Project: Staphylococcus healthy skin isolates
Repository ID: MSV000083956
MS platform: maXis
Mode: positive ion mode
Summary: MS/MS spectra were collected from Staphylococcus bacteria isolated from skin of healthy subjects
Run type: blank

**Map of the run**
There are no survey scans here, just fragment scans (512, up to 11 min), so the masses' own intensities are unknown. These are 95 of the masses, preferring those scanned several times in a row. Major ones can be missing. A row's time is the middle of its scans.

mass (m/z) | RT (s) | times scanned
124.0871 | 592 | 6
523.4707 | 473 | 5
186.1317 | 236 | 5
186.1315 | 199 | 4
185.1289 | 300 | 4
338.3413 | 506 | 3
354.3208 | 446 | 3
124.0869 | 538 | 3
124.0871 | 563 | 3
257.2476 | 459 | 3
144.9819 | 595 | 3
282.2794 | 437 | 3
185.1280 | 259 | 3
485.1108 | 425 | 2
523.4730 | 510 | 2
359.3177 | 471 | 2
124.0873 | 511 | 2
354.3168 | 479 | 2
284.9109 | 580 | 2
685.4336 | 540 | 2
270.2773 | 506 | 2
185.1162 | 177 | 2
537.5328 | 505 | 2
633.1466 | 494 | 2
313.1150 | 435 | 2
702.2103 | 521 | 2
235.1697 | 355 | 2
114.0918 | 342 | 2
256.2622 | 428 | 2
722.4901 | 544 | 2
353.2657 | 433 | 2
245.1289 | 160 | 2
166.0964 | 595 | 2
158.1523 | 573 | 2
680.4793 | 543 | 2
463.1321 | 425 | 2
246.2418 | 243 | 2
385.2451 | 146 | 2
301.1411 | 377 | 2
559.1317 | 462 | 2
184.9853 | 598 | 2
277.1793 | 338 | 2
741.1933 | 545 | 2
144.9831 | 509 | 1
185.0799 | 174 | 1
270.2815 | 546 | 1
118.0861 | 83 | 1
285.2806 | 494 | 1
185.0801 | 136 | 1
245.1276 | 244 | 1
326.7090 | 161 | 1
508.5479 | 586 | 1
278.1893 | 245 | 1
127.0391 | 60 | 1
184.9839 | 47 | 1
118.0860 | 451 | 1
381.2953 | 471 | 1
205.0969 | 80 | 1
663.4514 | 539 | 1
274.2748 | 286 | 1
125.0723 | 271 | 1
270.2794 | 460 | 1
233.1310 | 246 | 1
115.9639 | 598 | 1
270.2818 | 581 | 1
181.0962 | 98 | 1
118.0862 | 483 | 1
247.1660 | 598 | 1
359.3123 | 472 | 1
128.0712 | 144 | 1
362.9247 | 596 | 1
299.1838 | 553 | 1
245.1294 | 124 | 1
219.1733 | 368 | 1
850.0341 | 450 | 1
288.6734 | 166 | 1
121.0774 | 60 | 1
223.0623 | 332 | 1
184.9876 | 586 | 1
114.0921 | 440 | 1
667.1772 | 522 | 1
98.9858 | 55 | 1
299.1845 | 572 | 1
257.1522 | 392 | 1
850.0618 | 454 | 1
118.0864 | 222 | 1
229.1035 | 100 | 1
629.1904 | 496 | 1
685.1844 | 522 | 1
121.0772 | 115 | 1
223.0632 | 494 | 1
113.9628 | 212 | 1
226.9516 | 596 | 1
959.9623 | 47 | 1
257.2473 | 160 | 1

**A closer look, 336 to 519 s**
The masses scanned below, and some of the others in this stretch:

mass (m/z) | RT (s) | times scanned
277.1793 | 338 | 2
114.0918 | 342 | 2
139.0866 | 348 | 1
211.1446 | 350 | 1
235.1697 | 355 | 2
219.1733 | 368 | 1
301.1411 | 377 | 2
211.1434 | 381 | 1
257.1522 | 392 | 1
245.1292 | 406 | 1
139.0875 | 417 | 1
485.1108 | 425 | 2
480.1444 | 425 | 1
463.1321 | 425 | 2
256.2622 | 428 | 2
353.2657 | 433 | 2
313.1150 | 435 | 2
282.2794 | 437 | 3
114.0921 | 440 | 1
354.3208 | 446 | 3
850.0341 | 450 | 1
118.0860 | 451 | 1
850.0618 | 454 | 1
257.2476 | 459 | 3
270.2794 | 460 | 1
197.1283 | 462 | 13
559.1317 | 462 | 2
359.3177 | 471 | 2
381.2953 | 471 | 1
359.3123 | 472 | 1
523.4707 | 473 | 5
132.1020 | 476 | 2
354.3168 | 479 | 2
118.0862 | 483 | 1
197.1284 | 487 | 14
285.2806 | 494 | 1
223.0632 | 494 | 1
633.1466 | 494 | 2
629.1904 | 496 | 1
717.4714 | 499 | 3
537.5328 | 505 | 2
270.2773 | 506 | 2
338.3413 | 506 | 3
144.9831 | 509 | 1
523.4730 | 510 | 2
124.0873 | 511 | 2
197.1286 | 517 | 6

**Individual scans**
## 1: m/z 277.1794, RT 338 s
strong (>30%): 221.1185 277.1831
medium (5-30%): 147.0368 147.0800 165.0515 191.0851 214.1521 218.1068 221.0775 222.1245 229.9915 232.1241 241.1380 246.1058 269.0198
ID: Mass differences fit C2H7N to 232.1241, C4H8 to 221.1185, C3H9N to 218.1068. Tentative formulas, best first: C17H25O3+ 0.14.

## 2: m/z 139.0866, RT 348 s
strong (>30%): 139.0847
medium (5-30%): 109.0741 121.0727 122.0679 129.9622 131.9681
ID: Likely formula C7H10N2O ([M+H]+, ion C7H11N2O+).

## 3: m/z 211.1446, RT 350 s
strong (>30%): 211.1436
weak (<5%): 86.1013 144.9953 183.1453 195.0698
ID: Best ion formula, uncertain: C11H19N2O2+.

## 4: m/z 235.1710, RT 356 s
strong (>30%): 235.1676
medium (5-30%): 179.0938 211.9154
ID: Best ion formula, uncertain: C15H23O2+. This scan alone may not settle the call.

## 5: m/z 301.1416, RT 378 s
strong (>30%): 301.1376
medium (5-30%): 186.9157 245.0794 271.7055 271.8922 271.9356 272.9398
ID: Best ion formula, uncertain: C16H22NaO4+. This scan alone may not settle the call.

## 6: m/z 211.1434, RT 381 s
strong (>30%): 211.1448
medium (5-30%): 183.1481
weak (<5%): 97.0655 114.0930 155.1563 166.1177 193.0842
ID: Likely formula C11H18N2O2 ([M+H]+, ion C11H19N2O2+).
Peak assignments: 97.0655: C6H9O+ (C5H10N2O lost); 114.0930: C6H12NO+ (C5H7NO lost); 183.1481: C10H19N2O+ (CO lost); 211.1448: C11H19N2O2+ (precursor)
Candidates for C11H18N2O2 [M+H]+, with the chance of each: 0.37 Cyclo(proline-leucine), CC(C)CC1NC(=O)C2CCCN2C1=O; 0.63 none of these

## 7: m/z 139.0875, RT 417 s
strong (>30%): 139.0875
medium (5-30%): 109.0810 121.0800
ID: Best ion formula, uncertain: C7H11N2O+. This scan alone may not settle the call.

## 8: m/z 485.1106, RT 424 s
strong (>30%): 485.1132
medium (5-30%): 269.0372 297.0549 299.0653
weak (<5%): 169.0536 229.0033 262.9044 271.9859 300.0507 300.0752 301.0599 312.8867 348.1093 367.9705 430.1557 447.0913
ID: Best ion formula, uncertain: C23H21F3N2NaO3S+. This ion alone may not settle the call.
Peak assignments: 169.0536: C6H8F2N2Na+; 485.1132: C23H21F3N2NaO3S+ (precursor)

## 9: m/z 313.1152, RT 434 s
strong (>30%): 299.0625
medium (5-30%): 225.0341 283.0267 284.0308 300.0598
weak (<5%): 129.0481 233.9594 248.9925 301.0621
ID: Reads as siloxane background ion.

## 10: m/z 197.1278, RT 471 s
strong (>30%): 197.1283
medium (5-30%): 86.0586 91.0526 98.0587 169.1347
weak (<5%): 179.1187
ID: Ion formula C10H17N2O2+; adduct and structure open.
Peak assignments: 86.0586: C4H8NO+ (C6H9NO lost); 91.0526: C7H7+ (C3H10N2O2 lost); 98.0587: C5H8NO+ (C5H9NO lost); 169.1347: C9H17N2O+ (CO lost); 179.1187: C10H15N2O+ (H2O lost); 197.1283: C10H17N2O2+ (precursor)

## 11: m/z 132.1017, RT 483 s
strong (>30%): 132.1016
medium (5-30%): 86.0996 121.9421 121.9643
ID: Ion formula C6H14NO2+; adduct and structure open. This scan alone may not settle the call.

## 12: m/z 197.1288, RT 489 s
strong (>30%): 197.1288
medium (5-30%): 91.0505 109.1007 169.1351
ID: Likely formula C10H16N2O2 ([M+H]+, ion C10H17N2O2+).
Peak assignments: 91.0505: C2H7N2O2+ (C8H10 lost); 109.1007: C8H13+ (C2H4N2O2 lost); 169.1351: C9H17N2O+ (CO lost); 197.1288: C10H17N2O2+ (precursor)
Candidates for C10H16N2O2 [M+H]+, with the chance of each: 0.10 2-amino-8-methyl-2-azaspiro[4.5]decane-1,3-dione, CC1CCC2(CC1)CC(=O)N(N)C2=O; 0.90 none of these

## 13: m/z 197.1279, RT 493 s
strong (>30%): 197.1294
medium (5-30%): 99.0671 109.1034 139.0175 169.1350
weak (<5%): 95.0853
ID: Best ion formula, uncertain: C10H17N2O2+.
Peak assignments: 95.0853: C7H11+ (C3H6N2O2 lost); 169.1350: C9H17N2O+ (CO lost); 197.1294: C10H17N2O2+ (precursor)

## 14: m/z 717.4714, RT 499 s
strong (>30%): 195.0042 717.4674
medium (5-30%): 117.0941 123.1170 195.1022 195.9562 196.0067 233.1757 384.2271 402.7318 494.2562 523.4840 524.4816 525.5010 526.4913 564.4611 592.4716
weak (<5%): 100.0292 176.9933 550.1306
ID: Best ion formula, uncertain: C36H71NaO10P+.
Peak assignments: 123.1170: C9H15+; 195.1022: C11H15O3+; 233.1757: C12H25O4+; 525.5010: C35H66NaO+ (CH5O9P lost); 717.4674: C36H71NaO10P+ (precursor)

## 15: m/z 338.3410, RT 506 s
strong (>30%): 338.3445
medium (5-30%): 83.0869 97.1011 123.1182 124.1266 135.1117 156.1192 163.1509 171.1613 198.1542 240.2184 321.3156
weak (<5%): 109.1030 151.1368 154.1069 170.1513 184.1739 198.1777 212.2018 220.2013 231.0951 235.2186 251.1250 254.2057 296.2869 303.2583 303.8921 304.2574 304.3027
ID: Likely formula C22H43NO ([M+H]+, ion C22H44NO+).

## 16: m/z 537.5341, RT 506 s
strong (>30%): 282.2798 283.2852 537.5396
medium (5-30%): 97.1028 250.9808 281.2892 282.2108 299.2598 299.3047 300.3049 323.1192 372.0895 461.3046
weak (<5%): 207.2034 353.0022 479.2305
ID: [M+H]+ of C34H68N2O2; a weak lead is N-[2-(hexadecanoylamino)ethyl]hexadecanamide, CCCCCCCCCCCCCCCC(=O)NCCNC(=O)CCCCCCCCCCCCCCC or something close to it.
Peak assignments: 97.1028: C7H13+; 282.2798: C18H36NO+; 299.3047: C18H39N2O+; 537.5396: C34H69N2O2+ (precursor)

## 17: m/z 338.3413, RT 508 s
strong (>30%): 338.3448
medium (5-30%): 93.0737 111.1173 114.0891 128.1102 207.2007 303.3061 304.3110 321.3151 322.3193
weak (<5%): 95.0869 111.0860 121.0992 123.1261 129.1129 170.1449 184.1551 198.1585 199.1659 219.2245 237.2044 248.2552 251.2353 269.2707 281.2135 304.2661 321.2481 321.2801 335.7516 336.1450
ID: Likely formula C22H43NO ([M+H]+, ion C22H44NO+).
Peak assignments: 95.0869: C7H11+; 111.1173: C8H15+; 121.0992: C9H13+; 251.2353: C17H31O+ (C5H13N lost); 303.3061: C22H39+ (H2O + NH3 lost); 321.3151: C22H41O+ (NH3 lost); 338.3448: C22H44NO+ (precursor)

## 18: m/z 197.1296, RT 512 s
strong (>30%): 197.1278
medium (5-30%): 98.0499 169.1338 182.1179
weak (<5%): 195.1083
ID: Best ion formula, uncertain: C10H17N2O2+. This scan alone may not settle the call.

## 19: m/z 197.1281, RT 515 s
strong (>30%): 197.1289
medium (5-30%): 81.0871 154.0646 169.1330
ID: Likely formula C10H16N2O2 ([M+H]+, ion C10H17N2O2+).
Peak assignments: 169.1330: C9H17N2O+ (CO lost); 197.1289: C10H17N2O2+ (precursor)

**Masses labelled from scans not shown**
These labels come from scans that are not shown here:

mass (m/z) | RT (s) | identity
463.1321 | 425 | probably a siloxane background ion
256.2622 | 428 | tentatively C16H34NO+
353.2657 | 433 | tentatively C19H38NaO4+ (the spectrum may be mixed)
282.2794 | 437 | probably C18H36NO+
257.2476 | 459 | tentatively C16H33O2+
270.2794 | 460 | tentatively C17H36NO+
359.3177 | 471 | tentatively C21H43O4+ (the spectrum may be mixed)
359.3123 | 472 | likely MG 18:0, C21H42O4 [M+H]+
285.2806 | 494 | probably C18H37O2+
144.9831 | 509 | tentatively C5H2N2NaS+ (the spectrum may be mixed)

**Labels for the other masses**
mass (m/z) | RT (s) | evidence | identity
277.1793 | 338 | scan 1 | unlabelled
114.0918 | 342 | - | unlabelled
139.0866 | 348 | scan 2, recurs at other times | probably C7H10N2O [M+H]+ (perhaps background, or a peak's tail)
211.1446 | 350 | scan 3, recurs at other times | tentatively C11H19N2O2+ (perhaps background, or a peak's tail)
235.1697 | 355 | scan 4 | tentatively C15H23O2+
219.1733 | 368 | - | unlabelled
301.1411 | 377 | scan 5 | tentatively C16H22NaO4+
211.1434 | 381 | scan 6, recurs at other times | probably C11H18N2O2 [M+H]+ (perhaps background, or a peak's tail)
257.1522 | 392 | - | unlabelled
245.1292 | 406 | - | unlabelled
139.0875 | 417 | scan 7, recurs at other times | tentatively C7H11N2O+ (perhaps background, or a peak's tail)
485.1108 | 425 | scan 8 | tentatively C23H21F3N2NaO3S+
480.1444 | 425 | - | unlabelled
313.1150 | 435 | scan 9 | probably a siloxane background ion
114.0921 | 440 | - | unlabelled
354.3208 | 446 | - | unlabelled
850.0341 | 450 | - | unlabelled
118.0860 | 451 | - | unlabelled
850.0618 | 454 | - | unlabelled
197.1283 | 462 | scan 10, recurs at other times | C10H17N2O2+ (perhaps background, or a peak's tail)
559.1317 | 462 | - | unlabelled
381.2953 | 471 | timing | probably [M+Na]+ of the molecule that gives 359.3123 (likely MG 18:0)
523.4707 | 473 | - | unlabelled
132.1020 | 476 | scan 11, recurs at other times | probably C6H14NO2+ (perhaps background, or a peak's tail)
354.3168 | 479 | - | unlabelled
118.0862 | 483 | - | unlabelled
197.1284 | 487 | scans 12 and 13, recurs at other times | probably C10H16N2O2 [M+H]+ (perhaps background, or a peak's tail)
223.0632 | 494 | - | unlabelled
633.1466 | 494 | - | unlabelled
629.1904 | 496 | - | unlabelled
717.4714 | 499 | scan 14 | tentatively C36H71NaO10P+
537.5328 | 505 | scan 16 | tentatively N-[2-(hexadecanoylamino)ethyl]hexadecanamide or an isomer, C34H68N2O2 [M+H]+, usually a lab contaminant
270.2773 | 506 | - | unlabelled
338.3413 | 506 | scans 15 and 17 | probably C22H43NO [M+H]+
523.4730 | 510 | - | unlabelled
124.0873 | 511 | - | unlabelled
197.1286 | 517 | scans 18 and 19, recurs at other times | probably C10H16N2O2 [M+H]+ (perhaps background, or a peak's tail)

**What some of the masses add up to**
- At 472 s, 2 masses probably come from one molecule, likely MG 18:0 (C21H42O4): 359.3123 [M+H]+ and 381.2953 [M+Na]+.